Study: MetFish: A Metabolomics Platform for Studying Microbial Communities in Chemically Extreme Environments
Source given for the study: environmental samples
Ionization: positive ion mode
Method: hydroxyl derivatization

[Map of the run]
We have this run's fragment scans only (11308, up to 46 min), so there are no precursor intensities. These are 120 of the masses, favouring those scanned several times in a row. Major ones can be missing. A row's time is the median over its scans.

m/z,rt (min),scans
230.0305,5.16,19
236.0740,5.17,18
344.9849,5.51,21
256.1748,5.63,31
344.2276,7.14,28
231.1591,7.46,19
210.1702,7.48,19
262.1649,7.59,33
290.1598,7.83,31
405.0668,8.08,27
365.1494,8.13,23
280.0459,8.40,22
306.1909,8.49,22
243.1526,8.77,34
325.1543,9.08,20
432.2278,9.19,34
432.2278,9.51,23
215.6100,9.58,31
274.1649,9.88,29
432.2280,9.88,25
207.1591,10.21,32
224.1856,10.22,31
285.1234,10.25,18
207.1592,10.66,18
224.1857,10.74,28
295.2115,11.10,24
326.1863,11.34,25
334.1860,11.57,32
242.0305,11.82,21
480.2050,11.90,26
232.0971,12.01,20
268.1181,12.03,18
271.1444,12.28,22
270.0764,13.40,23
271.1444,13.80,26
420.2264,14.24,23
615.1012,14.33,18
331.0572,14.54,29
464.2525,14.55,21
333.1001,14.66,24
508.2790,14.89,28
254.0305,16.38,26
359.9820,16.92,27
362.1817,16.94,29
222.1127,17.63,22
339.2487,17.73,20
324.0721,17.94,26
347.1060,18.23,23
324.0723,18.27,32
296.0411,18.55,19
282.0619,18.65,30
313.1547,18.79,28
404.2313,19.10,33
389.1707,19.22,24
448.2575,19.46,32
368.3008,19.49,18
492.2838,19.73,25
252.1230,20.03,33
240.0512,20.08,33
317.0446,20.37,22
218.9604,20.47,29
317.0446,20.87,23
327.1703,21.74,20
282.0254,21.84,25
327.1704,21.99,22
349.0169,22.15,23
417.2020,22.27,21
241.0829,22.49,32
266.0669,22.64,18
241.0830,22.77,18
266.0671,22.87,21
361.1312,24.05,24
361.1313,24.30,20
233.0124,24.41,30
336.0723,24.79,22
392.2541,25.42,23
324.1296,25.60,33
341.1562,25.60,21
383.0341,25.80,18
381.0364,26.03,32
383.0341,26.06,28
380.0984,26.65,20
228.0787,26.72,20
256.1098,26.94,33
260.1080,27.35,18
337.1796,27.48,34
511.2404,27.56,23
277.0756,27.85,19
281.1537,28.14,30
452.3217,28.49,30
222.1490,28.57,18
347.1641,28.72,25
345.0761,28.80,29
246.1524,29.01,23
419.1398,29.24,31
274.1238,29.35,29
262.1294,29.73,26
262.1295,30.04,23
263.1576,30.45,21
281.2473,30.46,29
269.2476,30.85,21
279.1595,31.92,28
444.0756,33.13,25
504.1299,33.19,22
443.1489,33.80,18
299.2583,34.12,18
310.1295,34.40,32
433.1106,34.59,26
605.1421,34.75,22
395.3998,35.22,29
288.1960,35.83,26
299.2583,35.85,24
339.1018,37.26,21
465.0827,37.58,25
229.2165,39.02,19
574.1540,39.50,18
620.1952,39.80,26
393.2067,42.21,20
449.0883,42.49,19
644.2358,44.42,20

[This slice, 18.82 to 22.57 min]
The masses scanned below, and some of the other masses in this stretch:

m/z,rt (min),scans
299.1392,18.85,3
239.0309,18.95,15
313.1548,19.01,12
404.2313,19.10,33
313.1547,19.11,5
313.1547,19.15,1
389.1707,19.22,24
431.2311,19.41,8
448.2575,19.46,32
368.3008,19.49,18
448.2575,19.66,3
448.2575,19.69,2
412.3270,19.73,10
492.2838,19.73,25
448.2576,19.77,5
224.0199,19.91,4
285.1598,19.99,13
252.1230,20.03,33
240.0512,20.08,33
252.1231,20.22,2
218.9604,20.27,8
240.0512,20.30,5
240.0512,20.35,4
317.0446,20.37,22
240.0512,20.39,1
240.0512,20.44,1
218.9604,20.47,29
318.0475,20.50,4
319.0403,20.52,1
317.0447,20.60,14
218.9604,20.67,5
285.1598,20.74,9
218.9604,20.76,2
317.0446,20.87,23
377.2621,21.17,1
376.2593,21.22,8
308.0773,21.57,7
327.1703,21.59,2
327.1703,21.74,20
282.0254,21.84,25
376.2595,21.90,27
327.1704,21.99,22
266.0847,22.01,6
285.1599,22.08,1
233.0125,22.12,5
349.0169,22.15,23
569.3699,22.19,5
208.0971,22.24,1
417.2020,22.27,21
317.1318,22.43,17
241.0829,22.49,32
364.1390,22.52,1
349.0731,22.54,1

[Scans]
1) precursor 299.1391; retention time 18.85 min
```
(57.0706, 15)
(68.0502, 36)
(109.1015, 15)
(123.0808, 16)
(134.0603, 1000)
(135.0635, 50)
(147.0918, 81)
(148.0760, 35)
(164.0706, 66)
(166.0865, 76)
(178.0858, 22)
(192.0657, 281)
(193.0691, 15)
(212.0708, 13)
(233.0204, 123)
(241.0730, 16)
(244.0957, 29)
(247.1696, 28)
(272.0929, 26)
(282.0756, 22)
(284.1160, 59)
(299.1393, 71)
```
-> C17H19N2O3+; most likely C17H18N2O3 as [M+H]+. No structure assigned. Estimated probability 0.71.
Assigned peaks:
m/z 134.0603 C8H8NO+ (C9H11NO2 lost)
m/z 147.0918 C9H11N2+ (C8H8O3 lost)
m/z 164.0706 C9H10NO2+ (C8H9NO lost)
m/z 166.0865 C9H12NO2+ (C8H7NO lost)
m/z 192.0657 C10H10NO3+ (C7H9N lost)
m/z 299.1393 C17H19N2O3+ precursor

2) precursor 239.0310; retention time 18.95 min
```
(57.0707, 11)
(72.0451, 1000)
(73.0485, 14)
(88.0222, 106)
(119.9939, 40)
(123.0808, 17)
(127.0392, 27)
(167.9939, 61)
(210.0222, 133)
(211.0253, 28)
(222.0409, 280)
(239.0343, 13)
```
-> C10H11N2OS2+; most likely C10H10N2OS2 as [M+H]+. No structure assigned. Estimated probability 0.81.
Assigned peaks:
m/z 72.0451 C3H6NO+ (C7H5NS2 lost)
m/z 88.0222 C3H6NS+ (C7H5NOS lost)
m/z 167.9939 C7H6NS2+ (C3H5NO lost)
m/z 239.0343 C10H11N2OS2+ precursor
Possible structures for C10H10N2OS2 [M+H]+ (probability):
0.38 S-(1,3-benzothiazol-2-yl) N,N-dimethylcarbamothioate, CN(C)C(=O)Sc1nc2ccccc2s1
0.62 other

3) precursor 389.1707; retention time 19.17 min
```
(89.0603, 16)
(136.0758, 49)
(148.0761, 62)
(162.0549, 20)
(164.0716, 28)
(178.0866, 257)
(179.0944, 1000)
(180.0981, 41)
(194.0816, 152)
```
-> C20H25N2O6+ fits the precursor's mass; [M+H]+ of C20H24N2O6. Structure not assigned.
Assigned peaks:
m/z 136.0758 C8H10NO+
m/z 148.0761 C9H10NO+
m/z 178.0866 C10H12NO2+
m/z 179.0944 C10H13NO2+•
m/z 194.0816 C10H12NO3+ (C10H13NO3 lost)

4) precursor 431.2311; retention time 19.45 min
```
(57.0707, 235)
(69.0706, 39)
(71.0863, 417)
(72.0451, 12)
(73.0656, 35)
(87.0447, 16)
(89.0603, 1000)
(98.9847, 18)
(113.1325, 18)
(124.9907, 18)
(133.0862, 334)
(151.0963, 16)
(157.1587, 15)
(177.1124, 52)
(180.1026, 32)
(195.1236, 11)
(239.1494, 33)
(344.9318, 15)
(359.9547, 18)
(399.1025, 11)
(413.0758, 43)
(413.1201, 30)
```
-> Tentatively CCCCCCCCOCCOCCOCCOCCOCCOS(=O)(=O)O or a related isomer (C18H38O9S, [M+H]+). Estimated probability 0.53.
Assigned peaks:
m/z 57.0707 C4H9+
m/z 71.0863 C5H11+
m/z 89.0603 C4H9O2+
m/z 133.0862 C6H13O3+
m/z 177.1124 C8H17O4+
Possible structures for C18H38O9S [M+H]+ (probability):
0.49 CCCCCCCCOCCOCCOCCOCCOCCOS(=O)(=O)O
0.51 other

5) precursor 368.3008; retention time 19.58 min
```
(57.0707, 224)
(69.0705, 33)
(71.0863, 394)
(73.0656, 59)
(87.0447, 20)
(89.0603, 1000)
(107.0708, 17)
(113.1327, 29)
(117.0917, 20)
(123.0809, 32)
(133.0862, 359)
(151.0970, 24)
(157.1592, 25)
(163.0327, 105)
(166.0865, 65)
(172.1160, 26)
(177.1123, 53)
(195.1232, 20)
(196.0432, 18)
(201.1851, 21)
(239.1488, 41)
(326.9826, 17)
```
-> C18H42NO6+; most likely C18H38O6 as [M+NH4]+. No structure assigned. Estimated probability 0.97. Class: Organooxygen compounds.
Assigned peaks:
m/z 57.0707 C4H9+
m/z 71.0863 C5H11+
m/z 73.0656 C4H9O+
m/z 89.0603 C4H9O2+
m/z 133.0862 C6H13O3+
m/z 177.1123 C8H17O4+
Possible structures for C18H38O6 [M+NH4]+ (probability):
0.29 3,6,9,12,15-Pentaoxatricosan-1-ol, CCCCCCCCOCCOCCOCCOCCOCCO
0.11 CCC(C)CCCCOCCOCCOCCOCCOCCO
0.60 other

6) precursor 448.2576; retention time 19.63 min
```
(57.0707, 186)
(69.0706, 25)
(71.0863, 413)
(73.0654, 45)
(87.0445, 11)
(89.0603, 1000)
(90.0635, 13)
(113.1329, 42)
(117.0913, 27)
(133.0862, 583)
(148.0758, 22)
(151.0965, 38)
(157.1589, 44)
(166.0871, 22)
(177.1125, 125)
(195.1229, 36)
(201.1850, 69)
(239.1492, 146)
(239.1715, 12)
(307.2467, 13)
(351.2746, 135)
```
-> Comes out with scan 4, and together they fit one molecule, C18H38O9S, as [M+H]+ there and [M+NH4]+ here. So this ion is probably C18H42NO9S+.
Assigned peaks:
m/z 57.0707 C4H9+
m/z 71.0863 C5H11+
m/z 73.0654 C4H9O+
m/z 89.0603 C4H9O2+
m/z 113.1329 C8H17+
m/z 133.0862 C6H13O3+
m/z 157.1589 C10H21O+
m/z 177.1125 C8H17O4+
m/z 201.1850 C12H25O2+
m/z 239.1492 C10H23O6+
m/z 351.2746 C18H39O6+ (H3NO3S lost)
Possible structures for C18H38O9S [M+NH4]+ (probability):
0.53 CCCCCCCCOCCOCCOCCOCCOCCOS(=O)(=O)O
0.47 other

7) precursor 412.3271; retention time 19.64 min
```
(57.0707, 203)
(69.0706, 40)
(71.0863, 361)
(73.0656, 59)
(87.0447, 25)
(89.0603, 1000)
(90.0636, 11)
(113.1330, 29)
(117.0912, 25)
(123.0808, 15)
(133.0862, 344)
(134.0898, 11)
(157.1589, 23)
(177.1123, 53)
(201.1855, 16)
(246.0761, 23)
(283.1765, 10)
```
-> C20H46NO7+; most likely C20H42O7 as [M+NH4]+. No structure assigned. Estimated probability 0.99.
Assigned peaks:
m/z 57.0707 C4H9+
m/z 69.0706 C5H9+
m/z 71.0863 C5H11+
m/z 73.0656 C4H9O+
m/z 89.0603 C4H9O2+
m/z 133.0862 C6H13O3+
m/z 177.1123 C8H17O4+

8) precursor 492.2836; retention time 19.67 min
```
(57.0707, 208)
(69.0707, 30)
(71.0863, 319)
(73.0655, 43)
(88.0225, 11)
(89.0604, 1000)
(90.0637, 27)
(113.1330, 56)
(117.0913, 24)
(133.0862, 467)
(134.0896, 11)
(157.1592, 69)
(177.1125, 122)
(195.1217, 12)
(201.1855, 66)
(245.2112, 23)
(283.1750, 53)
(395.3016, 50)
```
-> Tentatively CCCCCCCCOCCOCCOCCOCCOCCOCCOS(=O)(=O)O (C20H42O10S, [M+NH4]+). Estimated probability 0.52. Class: Organic sulfuric acids and derivatives.
Assigned peaks:
m/z 57.0707 C4H9+
m/z 71.0863 C5H11+
m/z 73.0655 C4H9O+
m/z 89.0604 C4H9O2+
m/z 113.1330 C8H17+
m/z 133.0862 C6H13O3+
m/z 157.1592 C10H21O+
m/z 177.1125 C8H17O4+
m/z 201.1855 C12H25O2+
m/z 395.3016 C20H43O7+ (H3NO3S lost)
Possible structures for C20H42O10S [M+NH4]+ (probability):
0.52 CCCCCCCCOCCOCCOCCOCCOCCOCCOS(=O)(=O)O
0.48 other

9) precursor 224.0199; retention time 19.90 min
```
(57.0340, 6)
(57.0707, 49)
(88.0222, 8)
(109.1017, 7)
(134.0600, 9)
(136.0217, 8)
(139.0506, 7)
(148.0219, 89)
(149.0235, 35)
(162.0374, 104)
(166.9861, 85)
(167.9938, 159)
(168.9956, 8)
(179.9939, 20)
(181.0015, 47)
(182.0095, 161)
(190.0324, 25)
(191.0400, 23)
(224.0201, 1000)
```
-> Likely 1-(1,3-benzothiazol-2-ylsulfanyl)propan-2-one, CC(=O)CSc1nc2ccccc2s1 (C10H9NOS2, [M+H]+). Estimated probability 0.75.
Assigned peaks:
m/z 57.0340 C3H5O+ (C7H5NS2 lost)
m/z 88.0222 C3H6NS+ (C7H4OS lost)
m/z 134.0600 C8H8NO+ (C2H2S2 lost)
m/z 136.0217 C7H6NS+ (C3H4OS lost)
m/z 148.0219 C8H6NS+ (C2H4OS lost)
m/z 162.0374 C9H8NS+ (CH2OS lost)
m/z 166.9861 C7H5NS2+•
m/z 167.9938 C7H6NS2+ (C3H4O lost)
m/z 179.9939 C8H6NS2+ (C2H4O lost)
m/z 181.0015 C8H7NS2+•
m/z 182.0095 C8H8NS2+ (C2H2O lost)
m/z 190.0324 C10H8NOS+ (H2S lost)
m/z 191.0400 C10H9NOS+•
m/z 224.0201 C10H10NOS2+ precursor
Possible structures for C10H9NOS2 [M+H]+ (probability):
0.75 1-(1,3-benzothiazol-2-ylsulfanyl)propan-2-one, CC(=O)CSc1nc2ccccc2s1
0.25 other

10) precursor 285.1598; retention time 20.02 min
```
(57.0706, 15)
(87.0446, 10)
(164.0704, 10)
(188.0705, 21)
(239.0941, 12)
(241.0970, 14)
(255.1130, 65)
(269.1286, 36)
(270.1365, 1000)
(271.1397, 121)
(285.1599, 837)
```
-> C17H21N2O2+; most likely C17H20N2O2 as [M+H]+. No structure assigned.

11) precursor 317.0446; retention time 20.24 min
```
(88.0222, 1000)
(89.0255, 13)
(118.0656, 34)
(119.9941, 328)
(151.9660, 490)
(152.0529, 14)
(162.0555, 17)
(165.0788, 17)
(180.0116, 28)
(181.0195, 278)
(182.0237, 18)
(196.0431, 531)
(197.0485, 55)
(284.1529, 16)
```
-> Candidate ion formulas, none certain: C11H13N2O7S+ 0.32.

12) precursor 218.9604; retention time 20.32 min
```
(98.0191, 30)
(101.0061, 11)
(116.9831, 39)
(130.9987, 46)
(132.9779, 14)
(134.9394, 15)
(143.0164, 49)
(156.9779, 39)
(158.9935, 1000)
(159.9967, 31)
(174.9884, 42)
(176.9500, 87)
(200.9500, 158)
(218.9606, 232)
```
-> Ion formula probably C7H7O2S3+. Estimated probability 0.67.
Assigned peaks:
m/z 130.9987 C5H7S2+ (C2O2S lost)
m/z 143.0164 C6H7O2S+ (CS2 lost)
m/z 158.9935 C6H7OS2+ (COS lost)
m/z 174.9884 C6H7O2S2+ (CS lost)
m/z 176.9500 C5H5OS3+ (C2H2O lost)
m/z 200.9500 C7H5OS3+ (H2O lost)
m/z 218.9606 C7H7O2S3+ precursor
Possible structures for C7H6O2S3 [M+H]+ (probability):
0.12 CC(=O)c1sc(=S)sc1C(C)=O (in silico)
0.88 other

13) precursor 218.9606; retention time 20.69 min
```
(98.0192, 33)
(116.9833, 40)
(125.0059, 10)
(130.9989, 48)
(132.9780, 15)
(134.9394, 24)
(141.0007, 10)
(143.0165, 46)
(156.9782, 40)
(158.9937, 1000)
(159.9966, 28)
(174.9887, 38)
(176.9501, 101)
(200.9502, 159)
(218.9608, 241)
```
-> Ion formula probably C7H7O2S3+. Estimated probability 0.67.
Assigned peaks:
m/z 130.9989 C5H7S2+ (C2O2S lost)
m/z 143.0165 C6H7O2S+ (CS2 lost)
m/z 158.9937 C6H7OS2+ (COS lost)
m/z 176.9501 C5H5OS3+ (C2H2O lost)
m/z 200.9502 C7H5OS3+ (H2O lost)
m/z 218.9608 C7H7O2S3+ precursor
Possible structures for C7H6O2S3 [M+H]+ (probability):
0.12 CC(=O)c1sc(=S)sc1C(C)=O (in silico)
0.88 other

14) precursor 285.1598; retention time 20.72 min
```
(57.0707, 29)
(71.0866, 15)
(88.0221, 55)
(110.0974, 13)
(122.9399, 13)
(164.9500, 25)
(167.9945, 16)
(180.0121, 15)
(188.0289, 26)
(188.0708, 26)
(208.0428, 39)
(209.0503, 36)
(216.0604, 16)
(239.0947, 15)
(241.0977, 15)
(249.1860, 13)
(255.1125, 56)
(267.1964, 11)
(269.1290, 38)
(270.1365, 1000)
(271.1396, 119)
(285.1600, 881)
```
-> C17H21N2O2+; most likely C17H20N2O2 as [M+H]+. No structure assigned. Estimated probability 0.74.
Assigned peaks:
m/z 270.1365 C16H18N2O2+•
m/z 285.1600 C17H21N2O2+ precursor

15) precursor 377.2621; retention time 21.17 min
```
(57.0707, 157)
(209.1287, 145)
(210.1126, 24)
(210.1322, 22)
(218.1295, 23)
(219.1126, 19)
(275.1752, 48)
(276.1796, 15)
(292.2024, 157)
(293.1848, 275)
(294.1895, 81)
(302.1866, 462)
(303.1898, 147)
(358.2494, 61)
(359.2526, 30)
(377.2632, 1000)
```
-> Ion formula probably C21H34N3O3+. What was isolated is the M+1 isotope of that ion.

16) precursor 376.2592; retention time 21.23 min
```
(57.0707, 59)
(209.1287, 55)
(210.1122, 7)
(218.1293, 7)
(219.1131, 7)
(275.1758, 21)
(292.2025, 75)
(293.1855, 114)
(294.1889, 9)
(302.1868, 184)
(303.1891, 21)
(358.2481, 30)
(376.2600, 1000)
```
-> Likely CC(C)(C)C(=O)Nc1cc(NC(=O)C(C)(C)C)cc(NC(=O)C(C)(C)C)c1 (C21H33N3O3, [M+H]+). Estimated probability 0.76.
Assigned peaks:
m/z 57.0707 C4H9+
m/z 209.1287 C11H17N2O2+ (C10H17NO lost)
m/z 275.1758 C16H23N2O2+ (C5H11NO lost)
m/z 292.2025 C16H26N3O2+ (C5H8O lost)
m/z 302.1868 C17H24N3O2+ (C4H10O lost)
m/z 376.2600 C21H34N3O3+ precursor
Possible structures for C21H33N3O3 [M+H]+ (probability):
0.76 CC(C)(C)C(=O)Nc1cc(NC(=O)C(C)(C)C)cc(NC(=O)C(C)(C)C)c1
0.24 other

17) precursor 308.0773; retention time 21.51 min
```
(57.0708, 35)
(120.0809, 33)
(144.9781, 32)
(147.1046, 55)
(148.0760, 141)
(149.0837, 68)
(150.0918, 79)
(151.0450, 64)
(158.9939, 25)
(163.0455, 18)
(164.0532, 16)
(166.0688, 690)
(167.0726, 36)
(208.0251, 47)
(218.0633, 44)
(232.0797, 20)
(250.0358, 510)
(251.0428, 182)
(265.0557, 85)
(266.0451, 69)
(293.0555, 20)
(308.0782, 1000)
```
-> Ion formula probably C15H18NO2S2+. Estimated probability 0.66.
Assigned peaks:
m/z 57.0708 C4H9+
m/z 120.0809 C8H10N+ (C7H8O2S2 lost)
m/z 144.9781 C5H5OS2+ (C10H13NO lost)
m/z 148.0760 C9H10NO+ (C6H8OS2 lost)
m/z 150.0918 C9H12NO+ (C6H6OS2 lost)
m/z 166.0688 C9H12NS+ (C6H6O2S lost)
m/z 208.0251 C10H10NS2+ (C5H8O2 lost)
m/z 250.0358 C12H12NOS2+ (C3H6O lost)
m/z 308.0782 C15H18NO2S2+ precursor

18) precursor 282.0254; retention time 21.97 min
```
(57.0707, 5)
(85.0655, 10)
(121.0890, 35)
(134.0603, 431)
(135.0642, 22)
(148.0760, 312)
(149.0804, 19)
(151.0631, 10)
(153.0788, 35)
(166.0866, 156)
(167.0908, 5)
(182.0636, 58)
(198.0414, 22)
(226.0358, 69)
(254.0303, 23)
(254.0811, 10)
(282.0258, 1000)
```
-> Best formula C12H11NO3S2 as [M+H]+; not identified further.
Assigned peaks:
m/z 134.0603 C8H8NO+ (C4H4O2S2 lost)
m/z 148.0760 C9H10NO+ (C3H2O2S2 lost)
m/z 182.0636 C9H12NOS+ (C3O2S lost)
m/z 198.0414 C9H12NS2+ (C3O3 lost)
m/z 226.0358 C10H12NOS2+ (C2O2 lost)
m/z 282.0258 C12H12NO3S2+ precursor

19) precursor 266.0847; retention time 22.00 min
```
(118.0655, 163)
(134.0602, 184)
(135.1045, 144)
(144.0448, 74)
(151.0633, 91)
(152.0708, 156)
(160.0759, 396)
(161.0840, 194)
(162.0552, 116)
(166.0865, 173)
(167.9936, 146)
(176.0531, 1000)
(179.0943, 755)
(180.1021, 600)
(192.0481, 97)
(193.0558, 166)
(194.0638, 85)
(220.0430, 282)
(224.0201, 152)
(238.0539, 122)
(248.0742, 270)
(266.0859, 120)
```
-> C13H16NO3S+; most likely C13H15NO3S as [M+H]+. No structure assigned. Estimated probability 0.84.
Assigned peaks:
m/z 118.0655 C8H8N+ (C5H8O3S lost)
m/z 134.0602 C8H8NO+ (C5H8O2S lost)
m/z 135.1045 C9H13N+•
m/z 144.0448 C9H6NO+ (C4H10O2S lost)
m/z 152.0708 C8H10NO2+ (C5H6OS lost)
m/z 160.0759 C10H10NO+ (C3H6O2S lost)
m/z 161.0840 C10H11NO+•
m/z 162.0552 C9H8NO2+ (C4H8OS lost)
m/z 166.0865 C9H12NO2+ (C4H4OS lost)
m/z 176.0531 C10H10NS+ (C3H6O3 lost)
m/z 179.0943 C10H13NO2+•
m/z 180.1021 C10H14NO2+ (C3H2OS lost)
m/z 192.0481 C10H10NOS+ (C3H6O2 lost)
m/z 193.0558 C10H11NOS+•
m/z 194.0638 C10H12NOS+ (C3H4O2 lost)
m/z 220.0430 C11H10NO2S+ (C2H6O lost)
m/z 238.0539 C11H12NO3S+ (C2H4 lost)
m/z 248.0742 C13H14NO2S+ (H2O lost)
m/z 266.0859 C13H16NO3S+ precursor

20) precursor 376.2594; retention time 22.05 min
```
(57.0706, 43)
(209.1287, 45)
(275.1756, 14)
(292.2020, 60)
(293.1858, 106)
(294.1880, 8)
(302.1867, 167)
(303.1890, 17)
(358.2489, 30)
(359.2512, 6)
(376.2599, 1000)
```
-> Likely CC(C)(C)C(=O)Nc1cc(NC(=O)C(C)(C)C)cc(NC(=O)C(C)(C)C)c1 (C21H33N3O3, [M+H]+). Estimated probability 0.76.
Assigned peaks:
m/z 57.0706 C4H9+
m/z 209.1287 C11H17N2O2+ (C10H17NO lost)
m/z 302.1867 C17H24N3O2+ (C4H10O lost)
m/z 376.2599 C21H34N3O3+ precursor
Possible structures for C21H33N3O3 [M+H]+ (probability):
0.76 CC(C)(C)C(=O)Nc1cc(NC(=O)C(C)(C)C)cc(NC(=O)C(C)(C)C)c1
0.24 other

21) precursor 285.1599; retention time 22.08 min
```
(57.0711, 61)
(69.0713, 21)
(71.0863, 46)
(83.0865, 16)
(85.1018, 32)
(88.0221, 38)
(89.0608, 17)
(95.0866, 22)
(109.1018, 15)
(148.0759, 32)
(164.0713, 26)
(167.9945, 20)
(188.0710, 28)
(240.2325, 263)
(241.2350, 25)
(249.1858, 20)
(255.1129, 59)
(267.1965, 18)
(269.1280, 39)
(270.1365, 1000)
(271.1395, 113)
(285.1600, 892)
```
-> Ion formula probably C17H21N2O2+.

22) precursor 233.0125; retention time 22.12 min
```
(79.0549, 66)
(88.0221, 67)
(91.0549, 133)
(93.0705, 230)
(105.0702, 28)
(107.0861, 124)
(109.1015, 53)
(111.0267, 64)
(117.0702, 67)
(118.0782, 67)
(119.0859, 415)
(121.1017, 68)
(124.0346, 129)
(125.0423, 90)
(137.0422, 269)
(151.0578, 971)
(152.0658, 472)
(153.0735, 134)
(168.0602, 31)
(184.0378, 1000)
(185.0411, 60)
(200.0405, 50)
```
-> Fragments with one fitting formula: 93.0705 C7H9+, 91.0549 C7H7+, 79.0549 C6H7+.

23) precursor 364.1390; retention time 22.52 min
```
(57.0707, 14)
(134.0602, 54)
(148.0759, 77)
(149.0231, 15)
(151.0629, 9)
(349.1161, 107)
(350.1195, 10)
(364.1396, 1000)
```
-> Candidate ion formulas, none certain: C18H22NO7+ 0.84. If C18H22NO7+: peaks explained: 149.0231 C8H5O3+, 148.0759 C9H10NO+, 134.0602 C8H8NO+, 57.0707 C4H9+.

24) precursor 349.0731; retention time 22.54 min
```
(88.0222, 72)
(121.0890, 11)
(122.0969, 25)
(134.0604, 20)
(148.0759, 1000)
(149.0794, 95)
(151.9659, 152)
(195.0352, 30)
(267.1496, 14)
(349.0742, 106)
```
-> Fragments with one fitting formula: 148.0759 C9H10NO+. Candidate ion formulas, none certain: C16H14N4NaO2S+ 0.09.

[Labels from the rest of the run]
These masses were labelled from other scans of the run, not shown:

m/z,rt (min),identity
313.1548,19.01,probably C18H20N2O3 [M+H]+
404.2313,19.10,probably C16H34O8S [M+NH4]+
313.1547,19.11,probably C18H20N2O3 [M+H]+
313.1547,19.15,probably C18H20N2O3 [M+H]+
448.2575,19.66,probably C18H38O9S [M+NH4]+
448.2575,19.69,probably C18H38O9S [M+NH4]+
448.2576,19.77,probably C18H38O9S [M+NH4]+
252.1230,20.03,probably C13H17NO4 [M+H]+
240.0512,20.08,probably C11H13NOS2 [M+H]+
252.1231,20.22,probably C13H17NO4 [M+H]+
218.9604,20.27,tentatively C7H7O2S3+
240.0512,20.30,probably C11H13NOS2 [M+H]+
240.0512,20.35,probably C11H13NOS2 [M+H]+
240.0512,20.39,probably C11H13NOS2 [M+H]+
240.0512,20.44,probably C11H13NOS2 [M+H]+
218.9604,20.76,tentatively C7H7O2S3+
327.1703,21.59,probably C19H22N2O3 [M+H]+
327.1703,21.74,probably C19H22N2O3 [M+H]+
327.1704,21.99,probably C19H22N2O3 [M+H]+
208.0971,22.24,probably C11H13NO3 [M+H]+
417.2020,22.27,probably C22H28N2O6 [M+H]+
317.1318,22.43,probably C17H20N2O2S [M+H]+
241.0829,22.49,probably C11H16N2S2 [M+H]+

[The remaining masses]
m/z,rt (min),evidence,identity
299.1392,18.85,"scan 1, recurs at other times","probably C17H18N2O3 [M+H]+ (perhaps background, or a peak's tail)"
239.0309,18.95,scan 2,probably C10H10N2OS2 [M+H]+
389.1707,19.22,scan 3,probably C20H24N2O6 [M+H]+
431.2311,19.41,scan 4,"tentatively CCCCCCCCOCCOCCOCCOCCOCCOS(=O)(=O)O or an isomer, C18H38O9S [M+H]+, usually a lab contaminant"
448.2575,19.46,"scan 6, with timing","probably [M+NH4]+ of the molecule that gives 431.2311 (tentatively CCCCCCCCOCCOCCOCCOCCOCCOS(=O)(=O)O or an isomer), usually a lab contaminant"
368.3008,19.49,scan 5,probably C18H38O6 [M+NH4]+
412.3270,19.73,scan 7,probably C20H42O7 [M+NH4]+
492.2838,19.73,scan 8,"tentatively CCCCCCCCOCCOCCOCCOCCOCCOCCOS(=O)(=O)O, C20H42O10S [M+NH4]+, usually a lab contaminant"
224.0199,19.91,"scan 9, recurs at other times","likely 1-(1,3-benzothiazol-2-ylsulfanyl)propan-2-one, C10H9NOS2 [M+H]+, usually a lab contaminant (perhaps background, or a peak's tail)"
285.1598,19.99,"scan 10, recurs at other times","probably C17H20N2O2 [M+H]+ (perhaps background, or a peak's tail)"
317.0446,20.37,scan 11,no label
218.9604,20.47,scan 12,tentatively C7H7O2S3+
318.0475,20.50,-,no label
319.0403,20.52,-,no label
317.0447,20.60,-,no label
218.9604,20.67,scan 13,tentatively C7H7O2S3+
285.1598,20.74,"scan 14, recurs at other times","probably C17H20N2O2 [M+H]+ (perhaps background, or a peak's tail)"
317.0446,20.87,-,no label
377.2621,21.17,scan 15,perhaps an isotope peak of C21H34N3O3+
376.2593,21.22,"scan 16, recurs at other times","likely CC(C)(C)C(=O)Nc1cc(NC(=O)C(C)(C)C)cc(NC(=O)C(C)(C)C)c1, C21H33N3O3 [M+H]+, usually a lab contaminant (perhaps background, or a peak's tail)"
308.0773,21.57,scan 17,tentatively C15H18NO2S2+
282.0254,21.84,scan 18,probably C12H11NO3S2 [M+H]+
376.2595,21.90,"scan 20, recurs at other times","likely CC(C)(C)C(=O)Nc1cc(NC(=O)C(C)(C)C)cc(NC(=O)C(C)(C)C)c1, C21H33N3O3 [M+H]+, usually a lab contaminant (perhaps background, or a peak's tail)"
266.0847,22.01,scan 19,probably C13H15NO3S [M+H]+
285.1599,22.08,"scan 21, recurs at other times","tentatively C17H21N2O2+ (perhaps background, or a peak's tail)"
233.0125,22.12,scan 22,no label
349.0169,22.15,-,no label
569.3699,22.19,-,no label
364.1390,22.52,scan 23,no label
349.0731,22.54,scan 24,no label

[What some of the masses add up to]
- At 19.41 min, 2 masses probably come from one molecule, tentatively CCCCCCCCOCCOCCOCCOCCOCCOS(=O)(=O)O or an isomer (C18H38O9S), usually a lab contaminant: 431.2311 [M+H]+ and 448.2575 [M+NH4]+.